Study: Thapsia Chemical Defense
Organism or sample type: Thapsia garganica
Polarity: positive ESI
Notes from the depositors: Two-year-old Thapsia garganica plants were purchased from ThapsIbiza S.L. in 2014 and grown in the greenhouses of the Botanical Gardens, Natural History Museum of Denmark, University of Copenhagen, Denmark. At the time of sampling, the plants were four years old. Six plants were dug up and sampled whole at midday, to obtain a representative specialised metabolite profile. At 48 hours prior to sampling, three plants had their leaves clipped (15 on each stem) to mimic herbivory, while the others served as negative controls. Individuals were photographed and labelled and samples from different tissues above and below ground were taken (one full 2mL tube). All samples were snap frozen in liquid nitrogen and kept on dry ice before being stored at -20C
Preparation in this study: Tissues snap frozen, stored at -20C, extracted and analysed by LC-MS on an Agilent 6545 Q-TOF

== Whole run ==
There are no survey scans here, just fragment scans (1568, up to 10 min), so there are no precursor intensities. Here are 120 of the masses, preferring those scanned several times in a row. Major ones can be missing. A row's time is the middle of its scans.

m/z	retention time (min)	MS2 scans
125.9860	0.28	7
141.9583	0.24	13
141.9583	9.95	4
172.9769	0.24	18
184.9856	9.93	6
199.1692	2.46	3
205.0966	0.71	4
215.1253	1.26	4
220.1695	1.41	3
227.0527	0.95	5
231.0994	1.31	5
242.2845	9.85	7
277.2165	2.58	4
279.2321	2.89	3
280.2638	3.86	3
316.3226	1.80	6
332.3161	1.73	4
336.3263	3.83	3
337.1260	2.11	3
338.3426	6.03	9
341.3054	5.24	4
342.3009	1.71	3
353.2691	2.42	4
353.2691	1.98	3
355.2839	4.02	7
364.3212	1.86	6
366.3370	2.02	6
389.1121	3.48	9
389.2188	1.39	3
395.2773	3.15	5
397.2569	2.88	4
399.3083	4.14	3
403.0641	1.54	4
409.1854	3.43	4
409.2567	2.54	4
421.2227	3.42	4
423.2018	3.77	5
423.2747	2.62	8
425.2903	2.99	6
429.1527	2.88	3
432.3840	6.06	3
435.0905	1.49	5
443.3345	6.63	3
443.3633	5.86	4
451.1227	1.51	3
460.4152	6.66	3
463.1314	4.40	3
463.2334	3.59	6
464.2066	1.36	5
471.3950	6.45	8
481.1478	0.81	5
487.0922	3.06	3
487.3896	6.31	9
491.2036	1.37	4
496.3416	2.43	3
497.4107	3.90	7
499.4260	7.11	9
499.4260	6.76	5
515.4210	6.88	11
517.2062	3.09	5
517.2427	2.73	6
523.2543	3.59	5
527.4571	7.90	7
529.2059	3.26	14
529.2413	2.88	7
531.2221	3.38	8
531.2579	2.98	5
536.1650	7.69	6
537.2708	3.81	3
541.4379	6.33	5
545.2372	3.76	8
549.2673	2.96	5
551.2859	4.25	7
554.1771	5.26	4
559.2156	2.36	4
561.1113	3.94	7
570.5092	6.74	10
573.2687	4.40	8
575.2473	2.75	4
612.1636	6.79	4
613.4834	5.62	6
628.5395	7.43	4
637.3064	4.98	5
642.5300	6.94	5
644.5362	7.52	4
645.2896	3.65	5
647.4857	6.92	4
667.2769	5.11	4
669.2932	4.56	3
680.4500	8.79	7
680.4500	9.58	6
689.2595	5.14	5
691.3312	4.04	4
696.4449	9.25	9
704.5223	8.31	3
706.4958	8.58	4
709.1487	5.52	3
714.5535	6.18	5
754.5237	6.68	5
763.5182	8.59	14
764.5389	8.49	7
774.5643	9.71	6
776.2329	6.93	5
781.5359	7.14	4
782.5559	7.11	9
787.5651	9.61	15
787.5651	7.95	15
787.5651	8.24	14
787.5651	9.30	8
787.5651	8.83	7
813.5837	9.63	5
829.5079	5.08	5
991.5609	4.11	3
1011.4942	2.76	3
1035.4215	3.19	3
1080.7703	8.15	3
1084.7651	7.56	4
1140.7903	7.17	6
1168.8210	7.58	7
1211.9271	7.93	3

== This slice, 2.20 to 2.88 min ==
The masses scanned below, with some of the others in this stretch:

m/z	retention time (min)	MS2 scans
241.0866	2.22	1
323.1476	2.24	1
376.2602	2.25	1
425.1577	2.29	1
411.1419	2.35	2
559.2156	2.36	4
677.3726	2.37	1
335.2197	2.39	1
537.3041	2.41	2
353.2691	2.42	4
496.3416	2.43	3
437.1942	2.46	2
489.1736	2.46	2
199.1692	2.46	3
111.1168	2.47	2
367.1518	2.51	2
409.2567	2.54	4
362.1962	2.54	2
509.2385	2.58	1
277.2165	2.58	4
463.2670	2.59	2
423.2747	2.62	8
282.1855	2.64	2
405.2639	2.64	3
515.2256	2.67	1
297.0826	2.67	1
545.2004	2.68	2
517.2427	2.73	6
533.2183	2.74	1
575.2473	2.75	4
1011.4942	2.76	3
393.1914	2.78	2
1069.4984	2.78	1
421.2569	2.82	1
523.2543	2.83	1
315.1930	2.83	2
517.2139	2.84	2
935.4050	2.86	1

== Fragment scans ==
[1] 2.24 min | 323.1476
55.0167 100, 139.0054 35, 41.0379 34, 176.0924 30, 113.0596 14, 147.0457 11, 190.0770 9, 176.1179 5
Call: Best ion formula, uncertain: C15H24NaO6+. A better scan would help confirm this.

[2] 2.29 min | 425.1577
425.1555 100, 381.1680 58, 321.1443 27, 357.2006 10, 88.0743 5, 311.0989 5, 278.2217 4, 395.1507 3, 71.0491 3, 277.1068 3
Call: Ion formula C22H26NaO7+; adduct and structure open. Confidence 0.93.
Peaks:
- 71.0491 C4H7O+
- 277.1068 C15H17O5+
- 381.1680 C21H26NaO5+ loss of CO2
- 425.1555 precursor

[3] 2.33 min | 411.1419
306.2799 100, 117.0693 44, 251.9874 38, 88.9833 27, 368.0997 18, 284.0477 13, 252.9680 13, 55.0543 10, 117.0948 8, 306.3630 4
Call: Best ion formula, uncertain: C21H24NaO7+. A better scan would help confirm this. Some main peaks are unassigned, so the spectrum may be mixed.

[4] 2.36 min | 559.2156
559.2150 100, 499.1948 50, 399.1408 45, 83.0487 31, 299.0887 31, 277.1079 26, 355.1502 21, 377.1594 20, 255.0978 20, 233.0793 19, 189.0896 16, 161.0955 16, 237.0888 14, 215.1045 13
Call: C27H36NaO11+; most likely C27H36O11 as [M+Na]+. No structure assigned. Confidence 0.98. Likely class: Carboxylic acids and derivatives.
Peaks:
- 83.0487 C5H7O+
- 161.0955 C11H13O+
- 215.1045 C12H16NaO2+
- 237.0888 C14H14NaO2+
- 255.0978 C14H16NaO3+
- 299.0887 C15H16NaO5+
- 355.1502 C19H24NaO5+
- 377.1594 C20H25O7+
- 399.1408 C20H24NaO7+
- 559.2150 precursor

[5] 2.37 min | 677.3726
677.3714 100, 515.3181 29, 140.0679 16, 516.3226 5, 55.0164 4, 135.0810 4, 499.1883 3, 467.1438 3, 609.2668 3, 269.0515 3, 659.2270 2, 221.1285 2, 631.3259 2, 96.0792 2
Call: Best ion formula, uncertain: C31H58NaO14+.
Peaks:
- 135.0810 C9H11O+
- 515.3181 C25H48NaO9+
- 677.3714 precursor

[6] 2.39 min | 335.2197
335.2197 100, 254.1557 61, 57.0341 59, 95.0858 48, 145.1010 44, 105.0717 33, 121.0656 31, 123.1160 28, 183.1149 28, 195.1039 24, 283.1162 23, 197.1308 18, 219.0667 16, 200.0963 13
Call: Fragments with one fitting formula: 145.1010 C11H13+, 123.1160 C9H15+, 95.0858 C7H11+.

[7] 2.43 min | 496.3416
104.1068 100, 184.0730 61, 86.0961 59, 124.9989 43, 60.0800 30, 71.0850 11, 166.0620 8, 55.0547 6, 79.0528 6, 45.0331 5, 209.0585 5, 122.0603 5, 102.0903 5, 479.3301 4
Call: Lipid: LPC 16:0 (C24H50NO7P, [M+H]+).
Peaks:
- 45.0331 C2H5O+
- 55.0547 C4H7+
- 60.0800 C3H10N+
- 71.0850 C5H11+
- 86.0961 C5H12N+
- 102.0903 C5H12NO+
- 104.1068 C5H14NO+
- 122.0603 C7H8NO+
- 124.9989 C2H6O4P+
- 166.0620 C5H13NO3P+
- 184.0730 C5H15NO4P+

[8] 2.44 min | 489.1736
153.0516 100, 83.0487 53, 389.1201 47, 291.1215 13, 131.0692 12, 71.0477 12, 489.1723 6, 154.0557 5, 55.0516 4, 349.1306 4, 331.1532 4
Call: Tentatively CC=C(C)C(=O)OC(c1cc(OC)c2c(c1)OCO2)C(C)OC(=O)C(C)(O)C(C)OC(C)=O or a related isomer (C23H30O10, [M+Na]+). Confidence 0.51. Likely class: Benzodioxoles.
Possible structures for C23H30O10 [M+Na]+ (probability):
- CC=C(C)C(=O)OC(c1cc(OC)c2c(c1)OCO2)C(C)OC(=O)C(C)(O)C(C)OC(C)=O (42%)
- not listed (58%)
Peaks:
- 83.0487 C5H7O+
- 131.0692 C6H11O3+
- 153.0516 C6H10NaO3+
- 291.1215 C16H19O5+
- 331.1532 C19H23O5+
- 389.1201 C18H22NaO8+
- 489.1723 precursor

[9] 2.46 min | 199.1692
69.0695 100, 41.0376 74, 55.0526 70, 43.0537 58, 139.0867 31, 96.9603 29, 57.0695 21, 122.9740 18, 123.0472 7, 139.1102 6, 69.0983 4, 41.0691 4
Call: C12H23O2+; most likely C12H22O2 as [M+H]+. No structure assigned. A better scan would help confirm this. Confidence 0.80.
Possible structures for C12H22O2 [M+H]+ (probability):
- Citronellyl acetate, CC(=O)OCCC(C)CCC=C(C)C (9%)
- Citronellyloxyacetaldehyde, CC(C)=CCCC(C)CCOCC=O (7%)
- non-6-enyl propanoate, CCC=CCCCCCOC(=O)CC (3%)
- not listed (81%)
Peaks:
- 41.0376 C3H5+
- 43.0537 C3H7+
- 57.0695 C4H9+
- 69.0695 C5H9+

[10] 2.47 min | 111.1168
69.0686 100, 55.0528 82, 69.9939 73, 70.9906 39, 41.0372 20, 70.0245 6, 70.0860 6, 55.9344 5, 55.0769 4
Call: Ion formula C8H15+; adduct and structure open.

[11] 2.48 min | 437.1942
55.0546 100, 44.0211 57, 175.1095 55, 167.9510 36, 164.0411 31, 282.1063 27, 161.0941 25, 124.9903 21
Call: Best ion formula, uncertain: C24H30NaO6+. A better scan would help confirm this. Confidence 0.87.
Peaks:
- 55.0546 C4H7+
- 161.0941 C9H14NaO+
- 175.1095 C10H16NaO+

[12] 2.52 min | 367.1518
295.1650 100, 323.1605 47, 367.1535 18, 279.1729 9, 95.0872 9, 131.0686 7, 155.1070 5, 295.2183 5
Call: Best ion formula, uncertain: C20H24NaO5+.

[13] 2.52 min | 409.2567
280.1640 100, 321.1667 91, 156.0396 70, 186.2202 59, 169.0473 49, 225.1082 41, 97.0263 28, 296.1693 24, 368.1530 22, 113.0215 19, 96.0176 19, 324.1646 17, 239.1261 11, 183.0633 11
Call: Best ion formula, uncertain: C21H38NaO6+. Confidence 0.60.
Peaks:
- 97.0263 C3H6NaO2+
- 113.0215 C3H6NaO3+
- 169.0473 C6H10NaO4+
- 183.0633 C7H12NaO4+
- 321.1667 C16H26NaO5+ loss of C5H12O

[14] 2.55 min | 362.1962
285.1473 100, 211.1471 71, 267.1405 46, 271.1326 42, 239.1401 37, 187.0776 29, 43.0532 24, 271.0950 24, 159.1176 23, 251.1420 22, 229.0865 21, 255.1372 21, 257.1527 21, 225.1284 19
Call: Ion formula C20H28NO5+; adduct and structure open. Confidence 0.94.
Peaks:
- 43.0532 C3H7+
- 211.1471 C16H19+
- 229.0865 C14H13O3+
- 251.1420 C18H19O+
- 255.1372 C17H19O2+
- 257.1527 C17H21O2+
- 271.1326 C17H19O3+ loss of C3H9NO2
- 285.1473 C18H21O3+ loss of C2H7NO2

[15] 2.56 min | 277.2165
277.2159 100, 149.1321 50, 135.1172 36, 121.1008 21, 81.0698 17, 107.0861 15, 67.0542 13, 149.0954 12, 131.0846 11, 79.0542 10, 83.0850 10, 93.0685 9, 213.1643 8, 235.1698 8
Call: Ion formula C18H29O2+; adduct and structure open. Confidence 1.00.
Peaks:
- 67.0542 C5H7+
- 79.0542 C6H7+
- 81.0698 C6H9+
- 83.0850 C6H11+
- 107.0861 C8H11+
- 121.1008 C9H13+
- 131.0846 C10H11+
- 135.1172 C10H15+
- 149.0954 C10H13O+
- 149.1321 C11H17+
- 213.1643 C16H21+
- 235.1698 C15H23O2+ loss of C3H6
- 277.2159 precursor

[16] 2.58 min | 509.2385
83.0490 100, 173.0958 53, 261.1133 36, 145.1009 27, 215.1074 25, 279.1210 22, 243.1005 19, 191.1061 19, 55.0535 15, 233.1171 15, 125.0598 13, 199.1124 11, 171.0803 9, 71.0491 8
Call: Tentatively Nortrilobolide, CC=C(C)C(=O)OC1CC2C(=C1C)C1OC(=O)C(C)(O)C1(O)C(OC(=O)CCC)CC2(C)OC(C)=O (C26H36O10, [M+H]+). Confidence 0.55.
Possible structures for C26H36O10 [M+H]+ (probability):
- Nortrilobolide, CC=C(C)C(=O)OC1CC2C(=C1C)C1OC(=O)C(C)(O)C1(O)C(OC(=O)CCC)CC2(C)OC(C)=O (55%)
- not listed (45%)
Peaks:
- 55.0535 C4H7+
- 71.0491 C4H7O+
- 83.0490 C5H7O+
- 125.0598 C7H9O2+
- 145.1009 C11H13+
- 171.0803 C12H11O+
- 173.0958 C12H13O+
- 191.1061 C12H15O2+
- 199.1124 C14H15O+
- 233.1171 C14H17O3+
- 243.1005 C15H15O3+

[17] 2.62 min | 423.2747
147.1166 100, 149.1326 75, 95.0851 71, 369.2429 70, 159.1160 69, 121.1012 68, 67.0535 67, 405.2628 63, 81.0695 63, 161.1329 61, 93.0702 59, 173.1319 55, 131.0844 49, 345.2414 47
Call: Ion formula C24H39O6+; adduct and structure open. Confidence 0.94.
Peaks:
- 67.0535 C5H7+
- 81.0695 C6H9+
- 93.0702 C7H9+
- 95.0851 C7H11+
- 121.1012 C9H13+
- 131.0844 C10H11+
- 147.1166 C11H15+
- 149.1326 C11H17+
- 159.1160 C12H15+
- 161.1329 C12H17+
- 173.1319 C13H17+
- 345.2414 C22H33O3+ loss of C2H6O3
- 369.2429 C24H33O3+ loss of 3 H2O
- 405.2628 C24H37O5+ loss of H2O

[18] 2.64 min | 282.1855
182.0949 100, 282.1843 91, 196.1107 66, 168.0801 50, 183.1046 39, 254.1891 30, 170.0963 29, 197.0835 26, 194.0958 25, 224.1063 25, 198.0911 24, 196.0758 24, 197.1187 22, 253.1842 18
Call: C19H24NO+; most likely C19H23NO as [M+H]+. No structure assigned. Confidence 0.82.
Peaks:
- 168.0801 C12H10N+
- 170.0963 C12H12N+
- 183.1046 C13H13N+•
- 194.0958 C14H12N+ loss of C5H12O
- 196.0758 C13H10NO+ loss of C6H14
- 196.1107 C14H14N+ loss of C5H10O
- 197.0835 C13H11NO+•
- 197.1187 C14H15N+•
- 198.0911 C13H12NO+ loss of C6H12
- 224.1063 C15H14NO+ loss of C4H10
- 254.1891 C18H24N+ loss of CO
- 282.1843 precursor

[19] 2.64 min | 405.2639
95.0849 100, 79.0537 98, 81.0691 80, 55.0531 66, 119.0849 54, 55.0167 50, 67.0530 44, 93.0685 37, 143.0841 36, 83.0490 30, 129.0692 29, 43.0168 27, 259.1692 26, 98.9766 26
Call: Ion formula C24H37O5+; adduct and structure open. Confidence 1.00.
Possible structures for C24H36O5 [M+H]+ (probability):
- lovastatin, CCC(C)C(=O)OC1CC(C)C=C2C=CC(C)C(CCC3CC(O)CC(=O)O3)C21 (26%)
- stolonoxide E, O=C(O)CC1CCC(C2CCC(CCCCCCC3C=CC=CC=CC3)O2)OO1 (5%)
- CCCC(=O)OC1C=CC(C)(CCC=C(C)C)CC=C(CO)C(=O)C=CC1(C)O (4%)
- not listed (65%)
Peaks:
- 43.0168 C2H3O+
- 55.0531 C4H7+
- 79.0537 C6H7+
- 81.0691 C6H9+
- 83.0490 C5H7O+
- 95.0849 C7H11+
- 119.0849 C9H11+
- 129.0692 C10H9+
- 259.1692 C17H23O2+

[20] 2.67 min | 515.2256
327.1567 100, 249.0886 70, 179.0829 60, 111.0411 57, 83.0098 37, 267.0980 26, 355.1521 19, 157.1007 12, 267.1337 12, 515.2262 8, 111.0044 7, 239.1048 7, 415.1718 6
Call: C26H36NaO9+; most likely C26H36O9 as [M+Na]+. No structure assigned. Another ion of the same compound would help confirm this. Confidence 0.74.
Peaks:
- 83.0098 C2H4NaO2+
- 111.0044 C3H4NaO3+
- 111.0411 C4H8NaO2+
- 157.1007 C12H13+
- 249.0886 C15H14NaO2+
- 267.0980 C15H16NaO3+
- 327.1567 C18H24NaO4+
- 415.1718 C21H28NaO7+
- 515.2262 precursor

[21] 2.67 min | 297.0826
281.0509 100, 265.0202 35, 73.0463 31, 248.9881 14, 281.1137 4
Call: Reads as siloxane background ion. Confidence 0.95.

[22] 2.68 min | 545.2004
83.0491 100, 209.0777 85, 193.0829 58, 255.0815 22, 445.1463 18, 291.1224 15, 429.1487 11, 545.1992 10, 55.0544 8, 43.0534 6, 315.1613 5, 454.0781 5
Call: C26H34NaO11+; most likely C26H34O11 as [M+Na]+. No structure assigned. Confidence 0.96. Likely class: Benzodioxoles.
Possible structures for C26H34O11 [M+Na]+ (probability):
- CC=C(C)C(=O)OC(c1cc(OC)c2c(c1)OCO2)C(C)OC(=O)C(C)(O)C(C)OC(=O)C1(C)OC1C (43%)
- COc1cc(C(OC(=O)C(C)(O)C(C)OC(=O)C=C(C)C)C(C)OC(=O)C2(C)OC2C)cc2c1OCO2 (6%)
- CC=C(C)C(=O)OC(C)C(C)(O)C(=O)OC(c1cc(OC)c2c(c1)OCO2)C(C)OC(=O)C1(C)OC1C (5%)
- not listed (46%)
Peaks:
- 43.0534 C3H7+
- 55.0544 C4H7+
- 83.0491 C5H7O+
- 193.0829 C9H14NaO3+
- 209.0777 C9H14NaO4+
- 291.1224 C16H19O5+
- 445.1463 C21H26NaO9+
- 545.1992 precursor

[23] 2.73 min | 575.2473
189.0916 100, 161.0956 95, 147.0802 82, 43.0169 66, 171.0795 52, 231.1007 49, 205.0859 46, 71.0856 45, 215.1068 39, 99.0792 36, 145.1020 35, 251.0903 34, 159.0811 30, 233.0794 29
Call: C28H40NaO11+; most likely C28H40O11 as [M+Na]+. No structure assigned. Another ion of the same compound would help confirm this. Confidence 0.92.
Peaks:
- 43.0169 C2H3O+
- 71.0856 C5H11+
- 147.0802 C10H11O+
- 159.0811 C11H11O+
- 161.0956 C11H13O+
- 171.0795 C12H11O+
- 189.0916 C12H13O2+
- 205.0859 C12H13O3+
- 215.1068 C14H15O2+
- 231.1007 C14H15O3+
- 251.0903 C13H15O5+

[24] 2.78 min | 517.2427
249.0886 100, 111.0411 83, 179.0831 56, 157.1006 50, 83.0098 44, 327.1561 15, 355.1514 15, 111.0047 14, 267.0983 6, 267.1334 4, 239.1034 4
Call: Best ion formula, uncertain: C28H37O9+. A better scan would help confirm this. Some main peaks are unassigned, so the spectrum may be mixed.

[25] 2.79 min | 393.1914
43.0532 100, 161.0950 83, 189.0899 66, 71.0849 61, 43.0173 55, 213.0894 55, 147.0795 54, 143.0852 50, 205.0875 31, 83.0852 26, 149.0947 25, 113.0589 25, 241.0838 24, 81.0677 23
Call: Best ion formula, uncertain: C21H29O7+. Confidence 0.89.
Peaks:
- 43.0173 C2H3O+
- 43.0532 C3H7+
- 71.0849 C5H11+
- 83.0852 C6H11+
- 113.0589 C6H9O2+
- 143.0852 C11H11+
- 147.0795 C10H11O+
- 161.0950 C11H13O+
- 189.0899 C12H13O2+

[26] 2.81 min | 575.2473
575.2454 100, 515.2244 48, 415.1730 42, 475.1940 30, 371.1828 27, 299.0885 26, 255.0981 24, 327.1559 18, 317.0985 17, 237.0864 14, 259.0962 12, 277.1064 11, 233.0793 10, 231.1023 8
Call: C28H40NaO11+; most likely C28H40O11 as [M+Na]+. No structure assigned. Confidence 0.96. Likely class: Carboxylic acids and derivatives.
Possible structures for C28H40O11 [M+Na]+ (probability):
- CC=C(C)C(=O)OC1C(C)=C2C(C1OC(=O)CCCCC)C(C)(OC(C)=O)CC(O)C1(O)C2OC(=O)C1(C)O (38%)
- not listed (62%)
Peaks:
- 255.0981 C14H16NaO3+
- 259.0962 C15H15O4+
- 277.1064 C15H17O5+
- 299.0885 C15H16NaO5+
- 317.0985 C15H18NaO6+
- 327.1559 C18H24NaO4+
- 371.1828 C20H28NaO5+
- 515.2244 C26H36NaO9+ loss of C2H4O2
- 575.2454 precursor

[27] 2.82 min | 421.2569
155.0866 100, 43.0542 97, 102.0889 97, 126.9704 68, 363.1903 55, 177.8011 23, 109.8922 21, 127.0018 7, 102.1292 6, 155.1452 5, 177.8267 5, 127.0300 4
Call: Fragments with one fitting formula: 127.0018 C5H3O4+, 43.0542 C3H7+.

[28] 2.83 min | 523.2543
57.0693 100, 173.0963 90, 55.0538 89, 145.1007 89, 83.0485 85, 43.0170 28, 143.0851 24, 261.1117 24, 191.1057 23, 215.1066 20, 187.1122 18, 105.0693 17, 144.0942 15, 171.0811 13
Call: Ion formula C27H39O10+; adduct and structure open. Confidence 1.00.
Peaks:
- 43.0170 C2H3O+
- 55.0538 C4H7+
- 57.0693 C4H9+
- 83.0485 C5H7O+
- 105.0693 C8H9+
- 143.0851 C11H11+
- 145.1007 C11H13+
- 171.0811 C12H11O+
- 173.0963 C12H13O+
- 187.1122 C13H15O+
- 191.1057 C12H15O2+
- 215.1066 C14H15O2+
- 261.1117 C15H17O4+

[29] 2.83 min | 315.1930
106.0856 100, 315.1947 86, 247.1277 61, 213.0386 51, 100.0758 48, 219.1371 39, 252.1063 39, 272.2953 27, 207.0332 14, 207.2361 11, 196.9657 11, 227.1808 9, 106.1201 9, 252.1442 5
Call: Fragments with one fitting formula: 106.0856 C4H12NO2+, 100.0758 C5H10NO+.

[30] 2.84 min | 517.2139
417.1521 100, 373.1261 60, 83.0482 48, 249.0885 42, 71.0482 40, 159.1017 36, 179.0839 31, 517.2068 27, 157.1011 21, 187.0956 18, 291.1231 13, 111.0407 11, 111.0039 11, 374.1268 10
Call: Fragments with one fitting formula: 159.1017 C8H15O3+, 157.1011 C12H13+.

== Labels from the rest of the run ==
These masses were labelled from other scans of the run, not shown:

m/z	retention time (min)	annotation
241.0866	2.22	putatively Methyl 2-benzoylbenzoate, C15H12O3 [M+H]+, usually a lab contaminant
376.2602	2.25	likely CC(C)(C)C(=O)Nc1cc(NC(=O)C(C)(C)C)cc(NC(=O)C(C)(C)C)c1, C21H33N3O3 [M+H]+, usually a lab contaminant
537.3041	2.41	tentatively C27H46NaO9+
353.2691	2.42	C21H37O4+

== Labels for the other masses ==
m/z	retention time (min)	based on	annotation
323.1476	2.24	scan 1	tentatively C15H24NaO6+
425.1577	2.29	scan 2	C22H26NaO7+
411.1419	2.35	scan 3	tentatively C21H24NaO7+ (the spectrum may be mixed)
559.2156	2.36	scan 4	probably C27H36O11 [M+Na]+
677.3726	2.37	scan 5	tentatively C31H58NaO14+
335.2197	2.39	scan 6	unknown
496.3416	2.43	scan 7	LPC 16:0, C24H50NO7P [M+H]+
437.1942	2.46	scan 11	tentatively C24H30NaO6+
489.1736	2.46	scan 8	tentatively CC=C(C)C(=O)OC(c1cc(OC)c2c(c1)OCO2)C(C)OC(=O)C(C)(O)C(C)OC(C)=O or an isomer, C23H30O10 [M+Na]+
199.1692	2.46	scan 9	probably C12H22O2 [M+H]+
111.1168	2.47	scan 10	probably C8H15+
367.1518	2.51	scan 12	tentatively C20H24NaO5+
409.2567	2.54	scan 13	tentatively C21H38NaO6+
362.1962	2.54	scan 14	C20H28NO5+
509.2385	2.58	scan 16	tentatively Nortrilobolide, C26H36O10 [M+H]+
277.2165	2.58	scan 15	C18H29O2+
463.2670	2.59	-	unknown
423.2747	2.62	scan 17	C24H39O6+
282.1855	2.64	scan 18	probably C19H23NO [M+H]+
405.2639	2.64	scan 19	C24H37O5+
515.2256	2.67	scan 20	probably C26H36O9 [M+Na]+
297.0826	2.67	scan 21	probably a siloxane background ion
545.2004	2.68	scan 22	probably C26H34O11 [M+Na]+
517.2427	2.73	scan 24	tentatively C28H37O9+ (the spectrum may be mixed)
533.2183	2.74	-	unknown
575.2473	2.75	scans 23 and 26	probably C28H40O11 [M+Na]+
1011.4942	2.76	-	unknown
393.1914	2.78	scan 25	tentatively C21H29O7+
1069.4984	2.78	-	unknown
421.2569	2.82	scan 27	unknown
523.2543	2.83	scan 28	C27H39O10+
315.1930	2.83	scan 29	unknown
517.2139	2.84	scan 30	unknown
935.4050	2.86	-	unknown